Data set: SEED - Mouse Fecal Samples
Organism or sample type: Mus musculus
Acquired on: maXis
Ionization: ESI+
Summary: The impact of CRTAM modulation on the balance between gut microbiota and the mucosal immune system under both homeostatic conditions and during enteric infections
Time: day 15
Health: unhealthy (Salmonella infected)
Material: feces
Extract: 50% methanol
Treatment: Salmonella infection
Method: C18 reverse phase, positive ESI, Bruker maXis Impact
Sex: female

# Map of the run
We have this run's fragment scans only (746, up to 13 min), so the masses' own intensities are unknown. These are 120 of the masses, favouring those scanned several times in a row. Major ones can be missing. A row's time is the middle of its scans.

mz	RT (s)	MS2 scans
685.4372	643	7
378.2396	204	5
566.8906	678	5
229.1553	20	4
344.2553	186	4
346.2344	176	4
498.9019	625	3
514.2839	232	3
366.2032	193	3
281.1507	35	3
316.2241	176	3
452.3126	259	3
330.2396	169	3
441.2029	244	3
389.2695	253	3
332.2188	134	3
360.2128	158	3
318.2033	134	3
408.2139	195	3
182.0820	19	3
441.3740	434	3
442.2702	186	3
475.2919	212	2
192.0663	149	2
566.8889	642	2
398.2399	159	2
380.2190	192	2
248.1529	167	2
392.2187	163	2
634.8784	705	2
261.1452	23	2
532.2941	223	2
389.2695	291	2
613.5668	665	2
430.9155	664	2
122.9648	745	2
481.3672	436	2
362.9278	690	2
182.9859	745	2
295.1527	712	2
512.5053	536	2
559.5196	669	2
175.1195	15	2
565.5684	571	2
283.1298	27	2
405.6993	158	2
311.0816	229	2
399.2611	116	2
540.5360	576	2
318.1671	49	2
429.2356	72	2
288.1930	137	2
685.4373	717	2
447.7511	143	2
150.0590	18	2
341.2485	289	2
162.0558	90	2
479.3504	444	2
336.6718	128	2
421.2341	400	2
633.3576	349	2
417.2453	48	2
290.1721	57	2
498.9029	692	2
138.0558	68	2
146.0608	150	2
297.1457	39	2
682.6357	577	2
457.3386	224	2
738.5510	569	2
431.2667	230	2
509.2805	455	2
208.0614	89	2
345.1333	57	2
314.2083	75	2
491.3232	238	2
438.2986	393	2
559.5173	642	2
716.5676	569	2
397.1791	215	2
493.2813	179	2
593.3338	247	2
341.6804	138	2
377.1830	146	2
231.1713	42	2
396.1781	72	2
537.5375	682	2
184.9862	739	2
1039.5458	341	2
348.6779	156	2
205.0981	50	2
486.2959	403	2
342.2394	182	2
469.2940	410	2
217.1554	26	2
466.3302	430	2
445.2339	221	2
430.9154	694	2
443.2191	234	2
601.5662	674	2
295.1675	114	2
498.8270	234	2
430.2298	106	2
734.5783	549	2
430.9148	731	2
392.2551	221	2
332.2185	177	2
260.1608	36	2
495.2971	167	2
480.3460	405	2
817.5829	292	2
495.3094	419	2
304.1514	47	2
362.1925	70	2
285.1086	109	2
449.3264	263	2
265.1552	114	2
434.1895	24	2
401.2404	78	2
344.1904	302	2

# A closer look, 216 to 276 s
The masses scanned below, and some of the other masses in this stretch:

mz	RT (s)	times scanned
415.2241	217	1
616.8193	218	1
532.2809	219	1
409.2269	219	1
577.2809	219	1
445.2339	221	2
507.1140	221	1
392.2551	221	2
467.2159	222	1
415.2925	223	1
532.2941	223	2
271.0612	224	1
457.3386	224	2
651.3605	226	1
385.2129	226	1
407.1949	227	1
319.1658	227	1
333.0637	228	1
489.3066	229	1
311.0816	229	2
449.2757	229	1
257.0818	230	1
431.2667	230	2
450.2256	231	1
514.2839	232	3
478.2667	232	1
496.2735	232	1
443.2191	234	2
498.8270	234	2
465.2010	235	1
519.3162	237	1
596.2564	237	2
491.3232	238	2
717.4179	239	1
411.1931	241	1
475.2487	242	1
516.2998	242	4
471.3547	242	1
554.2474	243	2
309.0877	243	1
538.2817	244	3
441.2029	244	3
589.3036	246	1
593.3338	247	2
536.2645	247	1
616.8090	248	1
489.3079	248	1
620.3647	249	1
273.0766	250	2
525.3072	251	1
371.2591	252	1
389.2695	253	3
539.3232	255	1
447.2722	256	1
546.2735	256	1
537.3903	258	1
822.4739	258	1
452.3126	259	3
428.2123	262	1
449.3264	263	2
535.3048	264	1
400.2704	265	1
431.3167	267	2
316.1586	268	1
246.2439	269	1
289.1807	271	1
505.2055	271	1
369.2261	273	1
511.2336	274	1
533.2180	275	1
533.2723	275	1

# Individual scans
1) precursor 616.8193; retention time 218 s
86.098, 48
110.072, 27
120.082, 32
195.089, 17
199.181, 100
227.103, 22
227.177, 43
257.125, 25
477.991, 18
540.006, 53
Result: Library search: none. No confident formula. By mass alone: 120.082 C8H10N+, 86.098 C5H12N+.

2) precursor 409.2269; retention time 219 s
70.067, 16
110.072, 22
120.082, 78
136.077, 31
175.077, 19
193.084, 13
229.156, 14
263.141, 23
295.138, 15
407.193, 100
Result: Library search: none. No confident formula. By mass alone: 136.077 C8H10NO+, 120.082 C8H10N+.

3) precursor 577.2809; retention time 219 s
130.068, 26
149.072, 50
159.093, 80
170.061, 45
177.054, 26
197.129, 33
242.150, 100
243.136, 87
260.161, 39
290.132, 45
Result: Fragment formulas: 159.093 C10H11N2+, 149.072 C8H9N2O+. Likely formula C27H40N6O6S ([M+H]+, ion C27H41N6O6S+). Confidence 0.88.
Possible structures for C27H40N6O6S [M+H]+ (probability):
- CSCCC(NC(=O)C(N)Cc1c[nH]c2ccccc12)C(=O)NC(CCC(N)=O)C(=O)NC(CC(C)C)C(=O)O (in silico), p=8%
- CCC(C)C(NC(=O)C(CCC(N)=O)NC(=O)C(CCSC)NC(=O)C(N)Cc1c[nH]c2ccccc12)C(=O)O (in silico), p=7%
- not listed, p=85%

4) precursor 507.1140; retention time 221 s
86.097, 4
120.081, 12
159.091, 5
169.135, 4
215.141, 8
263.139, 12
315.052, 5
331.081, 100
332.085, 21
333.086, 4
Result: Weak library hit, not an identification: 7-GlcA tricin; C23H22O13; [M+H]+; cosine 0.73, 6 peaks. No confident formula. Precursor loses C6H8O6 to 331.081. By mass alone: 120.081 C8H10N+.

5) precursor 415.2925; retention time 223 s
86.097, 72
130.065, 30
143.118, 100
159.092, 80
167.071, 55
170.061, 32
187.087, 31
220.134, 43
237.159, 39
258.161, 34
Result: Likely formula C20H38N4O5 ([M+H]+, ion C20H39N4O5+). A better scan would help confirm this. Confidence 0.70.

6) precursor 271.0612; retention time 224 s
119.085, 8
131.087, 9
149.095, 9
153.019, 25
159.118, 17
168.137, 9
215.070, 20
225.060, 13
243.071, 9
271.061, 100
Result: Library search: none. No confident formula.

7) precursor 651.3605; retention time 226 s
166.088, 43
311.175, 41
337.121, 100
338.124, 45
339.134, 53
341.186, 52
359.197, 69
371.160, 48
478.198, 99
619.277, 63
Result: Likely formula C32H50N4O10 ([M+H]+, ion C32H51N4O10+). A better scan would help confirm this. Confidence 0.86.
Possible structures for C32H50N4O10 [M+H]+ (probability):
- CC(C)CC(NC(=O)C(Cc1ccccc1)NCC(=O)C(O)C(O)C(O)CO)C(=O)NC(CC(C)C)C(=O)N1CCCC1C(=O)O (in silico), p=14%
- not listed, p=86%

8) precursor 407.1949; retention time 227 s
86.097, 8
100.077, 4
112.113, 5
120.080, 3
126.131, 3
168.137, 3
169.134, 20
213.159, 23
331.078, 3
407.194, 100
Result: Likely formula C22H28N2O4 ([M+Na]+, ion C22H28N2NaO4+). Another ion of the same compound would help confirm this. Confidence 0.92.

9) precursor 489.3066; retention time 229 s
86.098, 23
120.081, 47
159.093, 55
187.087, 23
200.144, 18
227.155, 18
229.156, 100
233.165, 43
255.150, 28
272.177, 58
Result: Likely formula C26H40N4O5 ([M+H]+, ion C26H41N4O5+). A better scan would help confirm this. Confidence 0.90.

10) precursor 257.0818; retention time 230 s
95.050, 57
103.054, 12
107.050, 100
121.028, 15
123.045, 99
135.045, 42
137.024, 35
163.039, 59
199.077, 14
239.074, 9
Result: Fragment formulas: 163.039 C9H7O3+, 123.045 C7H7O2+, 107.050 C7H7O+, 95.050 C6H7O+. [M+H]+ of Dihydrodaidzein (C15H12O4); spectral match. c1(C2COc3cc(O)ccc3C2=O)ccc(O)cc1 A positional isomer or stereoisomer could give the same spectrum.

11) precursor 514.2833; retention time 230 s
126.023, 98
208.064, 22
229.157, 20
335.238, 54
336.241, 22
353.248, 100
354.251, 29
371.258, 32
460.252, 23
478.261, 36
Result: Tentatively 7-oxo-taurodeoxycholate, CC(CCC(=O)NCCS(=O)(=O)O)C1CCC2C3C(=O)CC4CC(O)CCC4(C)C3CC(O)C12C (C26H43NO7S, [M+H]+). Confidence 0.64. Likely class: Steroids and steroid derivatives.
Possible structures for C26H43NO7S [M+H]+ (probability):
- 7-oxo-taurodeoxycholate, CC(CCC(=O)NCCS(=O)(=O)O)C1CCC2C3C(=O)CC4CC(O)CCC4(C)C3CC(O)C12C, p=64%
- not listed, p=36%

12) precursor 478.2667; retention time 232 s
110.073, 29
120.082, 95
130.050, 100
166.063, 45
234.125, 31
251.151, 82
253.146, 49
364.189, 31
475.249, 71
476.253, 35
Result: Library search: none. No confident formula. By mass alone: 130.050 C5H8NO3+, 120.082 C8H10N+.

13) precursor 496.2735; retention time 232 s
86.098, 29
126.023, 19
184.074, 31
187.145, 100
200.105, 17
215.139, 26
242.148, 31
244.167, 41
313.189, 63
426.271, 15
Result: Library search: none. No confident formula.

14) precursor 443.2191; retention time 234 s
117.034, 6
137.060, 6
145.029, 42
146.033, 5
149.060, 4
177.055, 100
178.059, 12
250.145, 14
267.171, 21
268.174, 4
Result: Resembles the [M+H]+ spectrum of Diferuloyl putrescine (COc1cc(C=CC(=O)NCCCCNC(=O)C=Cc2ccc(O)c(OC)c2)ccc1O, m/z 441.2020); the precursor differs by +H2. Ion C24H31N2O6+, neutral C24H30N2O6. Probably two more hydrogens (a reduced form); the site is not known. The formula is firmer than the structure.

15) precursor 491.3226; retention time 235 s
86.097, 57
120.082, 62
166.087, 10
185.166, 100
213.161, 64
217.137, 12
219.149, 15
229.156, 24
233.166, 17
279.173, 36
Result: Likely formula C26H42N4O5 ([M+H]+, ion C26H43N4O5+). Confidence 0.96.

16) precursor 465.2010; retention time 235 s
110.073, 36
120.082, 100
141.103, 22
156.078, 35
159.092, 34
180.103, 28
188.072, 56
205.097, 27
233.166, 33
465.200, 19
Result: Appears at about the same time as scan 14, and the two masses fit one molecule, C24H30N2O6, as [M+H]+ there and [M+Na]+ here. That would make the ion C24H30N2NaO6+.

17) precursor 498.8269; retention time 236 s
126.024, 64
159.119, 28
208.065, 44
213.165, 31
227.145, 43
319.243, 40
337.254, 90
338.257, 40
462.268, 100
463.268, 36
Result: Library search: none. No confident formula. By mass alone: 159.119 C12H15+.

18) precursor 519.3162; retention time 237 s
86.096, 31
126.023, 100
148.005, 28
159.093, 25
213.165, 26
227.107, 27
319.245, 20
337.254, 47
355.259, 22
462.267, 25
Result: Composition C25H44N4NaO6+; not identified further. Another ion of the same compound would help confirm this. Confidence 0.91.

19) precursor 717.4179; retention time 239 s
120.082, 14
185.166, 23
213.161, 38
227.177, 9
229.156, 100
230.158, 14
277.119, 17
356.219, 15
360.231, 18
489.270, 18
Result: Assigned product ions: 360.231 C20H30N3O3+, 229.156 C11H21N2O3+, 213.161 C11H21N2O2+, 185.166 C10H21N2O+. Likely formula C36H56N6O9 ([M+H]+, ion C36H57N6O9+). Confidence 0.99.

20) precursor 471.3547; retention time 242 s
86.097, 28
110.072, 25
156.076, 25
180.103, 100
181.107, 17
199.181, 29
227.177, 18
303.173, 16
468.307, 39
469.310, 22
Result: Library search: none. No confident formula. By mass alone: 110.072 C5H8N3+, 86.097 C5H12N+.

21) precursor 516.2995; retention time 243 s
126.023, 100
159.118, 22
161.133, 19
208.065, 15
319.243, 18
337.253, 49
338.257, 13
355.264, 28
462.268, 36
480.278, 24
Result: Peaks explained: 337.253 C24H33O+, 126.023 C2H8NO3S+. Likely formula C26H45NO7S ([M+H]+, ion C26H46NO7S+). Confidence 0.99.

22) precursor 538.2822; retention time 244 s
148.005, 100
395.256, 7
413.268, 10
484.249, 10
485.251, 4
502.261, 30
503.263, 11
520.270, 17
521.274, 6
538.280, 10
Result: Comes out with scan 21, and the two masses fit one molecule, C26H45NO7S, as [M+H]+ there and [M+Na]+ here. The precursor loses H2O (water) to 520.270. C26H45NO7S, seen as [M+Na]+. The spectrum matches Taurocholic acid, CC(CCC(=O)NCCS(=O)(=O)O)C1CCC2C3C(O)CC4CC(O)CCC4(C)C3CC(O)C12C (MSI level 2). The spectrum does not separate it from taurohyocholic acid (CC(CCC(=O)NCCS(=O)(=O)O)C1CCC2C3C(O)C(O)C4CC(O)CCC4(C)C3CCC12C).

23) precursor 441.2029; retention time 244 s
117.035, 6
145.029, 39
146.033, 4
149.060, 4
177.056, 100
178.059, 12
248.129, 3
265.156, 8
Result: Assigned ions: 265.156 C14H21N2O3+, 248.129 C14H18NO3+, 177.056 C10H9O3+, 149.060 C9H9O2+, 145.029 C9H5O2+, 117.035 C8H5O+. Neutral formula C24H28N2O6 ([M+H]+); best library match Diferuloyl putrescine, SMILES COc1cc(C=CC(=O)NCCCCNC(=O)C=Cc2ccc(O)c(OC)c2)ccc1O.

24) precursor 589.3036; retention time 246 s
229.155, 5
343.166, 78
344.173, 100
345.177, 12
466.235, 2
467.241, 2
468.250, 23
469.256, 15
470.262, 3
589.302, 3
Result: Assigned ions: 468.250 C26H34N3O5+, 343.166 C19H23N2O4+, 229.155 C11H21N2O3+. Tentatively C=CC1=C(C)C(CC2=NC(=Cc3[nH]c(CC4NC(=O)C(C)=C4CC)c(C)c3CCC(=O)O)C(CCC(=O)O)=C2C)NC1=O (C33H40N4O6, [M+H]+). Confidence 0.54.
Possible structures for C33H40N4O6 [M+H]+ (probability):
- C=CC1=C(C)C(CC2=NC(=Cc3[nH]c(CC4NC(=O)C(C)=C4CC)c(C)c3CCC(=O)O)C(CCC(=O)O)=C2C)NC1=O, p=54%
- not listed, p=46%

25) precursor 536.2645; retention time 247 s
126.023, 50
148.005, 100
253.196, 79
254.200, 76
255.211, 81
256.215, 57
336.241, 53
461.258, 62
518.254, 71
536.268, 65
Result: Likely formula C26H43NO7S ([M+Na]+, ion C26H43NNaO7S+). Confidence 0.79. Likely class: Steroids and steroid derivatives. Another ion of the same compound would help confirm this.

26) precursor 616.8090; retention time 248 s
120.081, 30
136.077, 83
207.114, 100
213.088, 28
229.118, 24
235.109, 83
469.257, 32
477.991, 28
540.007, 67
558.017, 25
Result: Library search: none. No confident formula. By mass alone: 120.081 C8H10N+.

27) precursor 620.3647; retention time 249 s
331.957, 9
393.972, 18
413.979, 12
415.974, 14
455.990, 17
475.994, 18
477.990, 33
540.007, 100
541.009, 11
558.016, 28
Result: Best ion formula, uncertain: C31H50N5O8+. A better scan would help confirm this. Much of the strong signal is not assigned to this ion.

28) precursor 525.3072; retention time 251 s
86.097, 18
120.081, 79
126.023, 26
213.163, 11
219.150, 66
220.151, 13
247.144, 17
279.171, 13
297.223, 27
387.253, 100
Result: Best ion formula, uncertain: C29H41N4O5+. A better scan would help confirm this. Confidence 0.74.

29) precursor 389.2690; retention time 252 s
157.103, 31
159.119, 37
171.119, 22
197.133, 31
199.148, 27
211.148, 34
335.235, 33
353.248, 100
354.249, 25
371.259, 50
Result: Fragment formulas: 371.259 C24H35O3+, 353.248 C24H33O2+. Composition C24H37O4+; not identified further. Confidence 1.00.

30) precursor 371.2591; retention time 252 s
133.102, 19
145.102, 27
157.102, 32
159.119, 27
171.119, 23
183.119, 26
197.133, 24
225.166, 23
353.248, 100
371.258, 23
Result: Composition C24H35O3+; not identified further. Confidence 1.00. Likely class: Steroids and steroid derivatives.

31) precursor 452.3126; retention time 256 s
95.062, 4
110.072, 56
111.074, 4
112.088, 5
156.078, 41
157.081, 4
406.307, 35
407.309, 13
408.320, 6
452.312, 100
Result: Fragment formulas: 406.307 C23H40N3O3+, 156.078 C6H10N3O2+, 112.088 C5H10N3+, 110.072 C5H8N3+, 95.062 C5H7N2+. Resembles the [M+H]+ spectrum of FA 18:2 amide of histidine (m/z 418.3064); the precursor differs by +H2O2. Likely C24H41N3O5, observed as [M+H]+. Most simply two hydroxyls across a double bond, position undetermined. The formula is firmer than the structure.

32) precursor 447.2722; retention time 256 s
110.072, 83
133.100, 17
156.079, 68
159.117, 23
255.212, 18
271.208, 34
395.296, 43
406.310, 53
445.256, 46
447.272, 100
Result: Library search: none. No confident formula.

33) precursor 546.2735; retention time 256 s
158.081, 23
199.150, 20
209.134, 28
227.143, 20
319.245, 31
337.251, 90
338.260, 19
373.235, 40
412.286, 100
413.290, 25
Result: Best ion formula, uncertain: C26H44NO9S+.

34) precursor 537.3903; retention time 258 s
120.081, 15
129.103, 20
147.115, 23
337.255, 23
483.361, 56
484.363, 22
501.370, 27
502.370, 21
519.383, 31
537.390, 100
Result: Fragment formulas: 519.383 C30H51N2O5+, 483.361 C30H47N2O3+. Likely formula C30H52N2O6 ([M+H]+, ion C30H53N2O6+). Confidence 0.94.

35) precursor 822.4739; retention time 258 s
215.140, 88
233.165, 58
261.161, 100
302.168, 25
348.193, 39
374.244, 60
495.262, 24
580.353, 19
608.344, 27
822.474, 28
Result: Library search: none. No confident formula.

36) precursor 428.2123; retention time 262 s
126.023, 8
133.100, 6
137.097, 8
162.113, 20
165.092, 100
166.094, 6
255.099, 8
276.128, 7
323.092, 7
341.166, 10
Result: Peaks explained: 165.092 C10H13O2+, 162.113 C7H16NO3+, 137.097 C9H13O+, 126.023 C2H8NO3S+. Likely formula C21H33NO6S ([M+H]+, ion C21H34NO6S+). Confidence 0.76. Likely class: Benzopyrans.
Possible structures for C21H33NO6S [M+H]+ (probability):
- Cc1c(C)c2c(c(C)c1O)CCC(C)(CCCC(C)C(=O)NCCS(=O)(=O)O)O2 (in silico), p=12%
- not listed, p=88%

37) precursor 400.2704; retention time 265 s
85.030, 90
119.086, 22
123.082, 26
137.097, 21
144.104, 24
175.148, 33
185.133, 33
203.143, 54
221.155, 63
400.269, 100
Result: Assigned ions: 221.155 C14H21O2+, 203.143 C14H19O+, 185.133 C14H17+, 85.030 C4H5O2+. Composition C21H38NO6+; not identified further. Confidence 1.00.

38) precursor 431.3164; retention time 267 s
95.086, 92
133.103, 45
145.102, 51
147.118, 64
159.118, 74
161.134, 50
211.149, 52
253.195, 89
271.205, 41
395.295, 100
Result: Assigned product ions: 395.295 C27H39O2+, 253.195 C19H25+, 211.149 C16H19+, 159.118 C12H15+, 147.118 C11H15+, 95.086 C7H11+. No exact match. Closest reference: a known compound, CC(CCC(O)CCO)C1CCC2C3C(O)CC4CC(O)CCC4(C)C3CC(O)C12C ([M+H-2H2O]+ 403.3207), shifted by +27.9949 (+CO). Ion formula C27H43O4+. Treat the relationship as a lead only.

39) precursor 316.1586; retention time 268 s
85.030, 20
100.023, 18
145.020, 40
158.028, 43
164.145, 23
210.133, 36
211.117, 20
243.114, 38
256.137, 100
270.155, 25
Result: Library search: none. Tentative formulas, best first: C15H26NO4S+ 0.87. Top candidate: [M+H]+ of C15H25NO4S. If C15H26NO4S+: assigned ions: 270.155 C14H24NO2S+, 256.137 C13H22NO2S+, 210.133 C12H20NS+, 164.145 C11H18N+, 158.028 C6H8NO2S+, 85.030 C4H5O2+. Precursor loses CH2O2 to 270.155, C2H4O2 to 256.137.

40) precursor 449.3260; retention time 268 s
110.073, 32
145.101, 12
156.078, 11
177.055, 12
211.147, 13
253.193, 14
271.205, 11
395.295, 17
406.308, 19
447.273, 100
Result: Peaks explained: 395.295 C27H39O2+, 177.055 C10H9O3+, 145.101 C11H13+. Best ion formula, uncertain: C27H45O5+.

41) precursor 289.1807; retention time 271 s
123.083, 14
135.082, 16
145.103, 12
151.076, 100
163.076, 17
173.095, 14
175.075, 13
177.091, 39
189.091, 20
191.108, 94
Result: Fragments: 191.108 C12H15O2+, 189.091 C12H13O2+, 177.091 C11H13O2+, 163.076 C10H11O2+, 151.076 C9H11O2+, 135.082 C9H11O+. Likely formula C18H24O3 ([M+H]+, ion C18H25O3+). Confidence 0.84.

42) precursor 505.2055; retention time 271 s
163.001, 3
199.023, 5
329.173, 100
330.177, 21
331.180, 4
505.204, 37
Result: Assigned ions: 329.173 C18H26NaO4+, 199.023 C6H8NaO6+. Likely formula C24H34O10 ([M+Na]+, ion C24H34NaO10+). Confidence 0.93.

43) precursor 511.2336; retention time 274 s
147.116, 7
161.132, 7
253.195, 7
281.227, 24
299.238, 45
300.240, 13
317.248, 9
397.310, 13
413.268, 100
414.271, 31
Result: Assigned ions: 413.268 C24H38NaO4+, 299.238 C21H31O+. Likely formula C24H40O8S ([M+Na]+, ion C24H40NaO8S+). Confidence 0.78.

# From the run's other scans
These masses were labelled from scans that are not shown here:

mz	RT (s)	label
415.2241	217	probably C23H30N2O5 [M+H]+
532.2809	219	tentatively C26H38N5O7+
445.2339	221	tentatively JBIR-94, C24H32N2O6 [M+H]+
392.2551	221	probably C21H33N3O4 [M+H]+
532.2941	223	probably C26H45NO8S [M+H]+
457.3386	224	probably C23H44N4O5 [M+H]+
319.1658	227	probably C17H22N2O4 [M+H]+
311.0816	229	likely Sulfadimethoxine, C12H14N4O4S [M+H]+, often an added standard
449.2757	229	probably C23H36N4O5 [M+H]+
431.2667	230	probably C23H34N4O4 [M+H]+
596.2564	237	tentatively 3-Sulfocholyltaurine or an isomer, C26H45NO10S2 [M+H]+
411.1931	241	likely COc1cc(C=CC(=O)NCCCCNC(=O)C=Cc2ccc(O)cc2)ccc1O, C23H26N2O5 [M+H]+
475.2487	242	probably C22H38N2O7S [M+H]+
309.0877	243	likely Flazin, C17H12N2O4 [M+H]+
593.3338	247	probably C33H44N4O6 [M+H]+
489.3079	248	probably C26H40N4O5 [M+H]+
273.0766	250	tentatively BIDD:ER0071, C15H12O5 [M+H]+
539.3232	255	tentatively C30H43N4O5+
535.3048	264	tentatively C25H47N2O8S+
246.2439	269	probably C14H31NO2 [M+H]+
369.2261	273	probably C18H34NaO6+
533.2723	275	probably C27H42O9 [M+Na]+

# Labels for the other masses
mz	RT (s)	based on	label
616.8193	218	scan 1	unassigned
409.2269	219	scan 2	unassigned
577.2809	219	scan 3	probably C27H40N6O6S [M+H]+
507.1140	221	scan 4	unassigned
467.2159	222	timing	probably [M+Na]+ of the molecule that gives 445.2339 (tentatively JBIR-94)
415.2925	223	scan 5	probably C20H38N4O5 [M+H]+
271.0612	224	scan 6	unassigned
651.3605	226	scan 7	probably C32H50N4O10 [M+H]+
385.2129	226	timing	probably [M+H]+ of the molecule that gives 407.1949 (C22H28N2O4)
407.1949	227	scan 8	probably C22H28N2O4 [M+Na]+
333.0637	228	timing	probably [M+Na]+ of the molecule that gives 311.0816 (likely Sulfadimethoxine), often an added standard
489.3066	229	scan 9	probably C26H40N4O5 [M+H]+
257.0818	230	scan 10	putatively Dihydrodaidzein, C15H12O4 [M+H]+
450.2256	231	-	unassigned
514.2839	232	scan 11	tentatively 7-oxo-taurodeoxycholate, C26H43NO7S [M+H]+
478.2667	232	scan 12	unassigned
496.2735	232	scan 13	unassigned
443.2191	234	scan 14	probably C24H30N2O6 [M+H]+
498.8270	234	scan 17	unassigned
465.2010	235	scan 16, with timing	probably [M+Na]+ of the molecule that gives 443.2191 (C24H30N2O6)
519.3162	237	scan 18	probably C25H44N4NaO6+
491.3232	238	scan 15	probably C26H42N4O5 [M+H]+
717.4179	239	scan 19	probably C36H56N6O9 [M+H]+
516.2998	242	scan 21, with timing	probably [M+H]+ of the molecule that gives 538.2817 (putatively Taurocholic acid or an isomer)
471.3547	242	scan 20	unassigned
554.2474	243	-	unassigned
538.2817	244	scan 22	putatively Taurocholic acid or an isomer, C26H45NO7S [M+Na]+
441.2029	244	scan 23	putatively Diferuloyl putrescine, C24H28N2O6 [M+H]+
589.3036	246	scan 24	tentatively C=CC1=C(C)C(CC2=NC(=Cc3[nH]c(CC4NC(=O)C(C)=C4CC)c(C)c3CCC(=O)O)C(CCC(=O)O)=C2C)NC1=O, C33H40N4O6 [M+H]+
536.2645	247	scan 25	probably C26H43NO7S [M+Na]+
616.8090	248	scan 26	unassigned
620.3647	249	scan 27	tentatively C31H50N5O8+ (the spectrum may be mixed)
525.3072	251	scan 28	tentatively C29H41N4O5+
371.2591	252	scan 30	C24H35O3+
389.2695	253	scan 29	C24H37O4+
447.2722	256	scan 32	unassigned
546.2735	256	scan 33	tentatively C26H44NO9S+
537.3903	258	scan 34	probably C30H52N2O6 [M+H]+
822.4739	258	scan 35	unassigned
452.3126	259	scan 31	probably C24H41N3O5 [M+H]+
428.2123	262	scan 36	probably C21H33NO6S [M+H]+
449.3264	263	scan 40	tentatively C27H45O5+
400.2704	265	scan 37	C21H38NO6+
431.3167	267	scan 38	C27H43O4+
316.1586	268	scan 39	unassigned
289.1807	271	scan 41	probably C18H24O3 [M+H]+
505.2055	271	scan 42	probably C24H34O10 [M+Na]+
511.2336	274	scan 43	probably C24H40O8S [M+Na]+
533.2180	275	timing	probably [M+2Na-H]+ of the molecule that gives 511.2336 (C24H40O8S)

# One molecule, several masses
- At 221 s, 2 masses probably come from one molecule, tentatively JBIR-94 (C24H32N2O6): 445.2339 [M+H]+ and 467.2159 [M+Na]+.
- At 227 s, 2 masses probably come from one molecule, C22H28N2O4: 407.1949 [M+Na]+ and 385.2129 [M+H]+.
- At 229 s, 2 masses probably come from one molecule, likely Sulfadimethoxine (C12H14N4O4S), often an added standard: 311.0816 [M+H]+ and 333.0637 [M+Na]+.
- At 234 s, 2 masses probably come from one molecule, C24H30N2O6: 443.2191 [M+H]+ and 465.2010 [M+Na]+.
- At 244 s, 2 masses probably come from one molecule, putatively Taurocholic acid or an isomer (C26H45NO7S): 538.2817 [M+Na]+ and 516.2998 [M+H]+.
- At 274 s, 2 masses probably come from one molecule, C24H40O8S: 511.2336 [M+Na]+ and 533.2180 [M+2Na-H]+.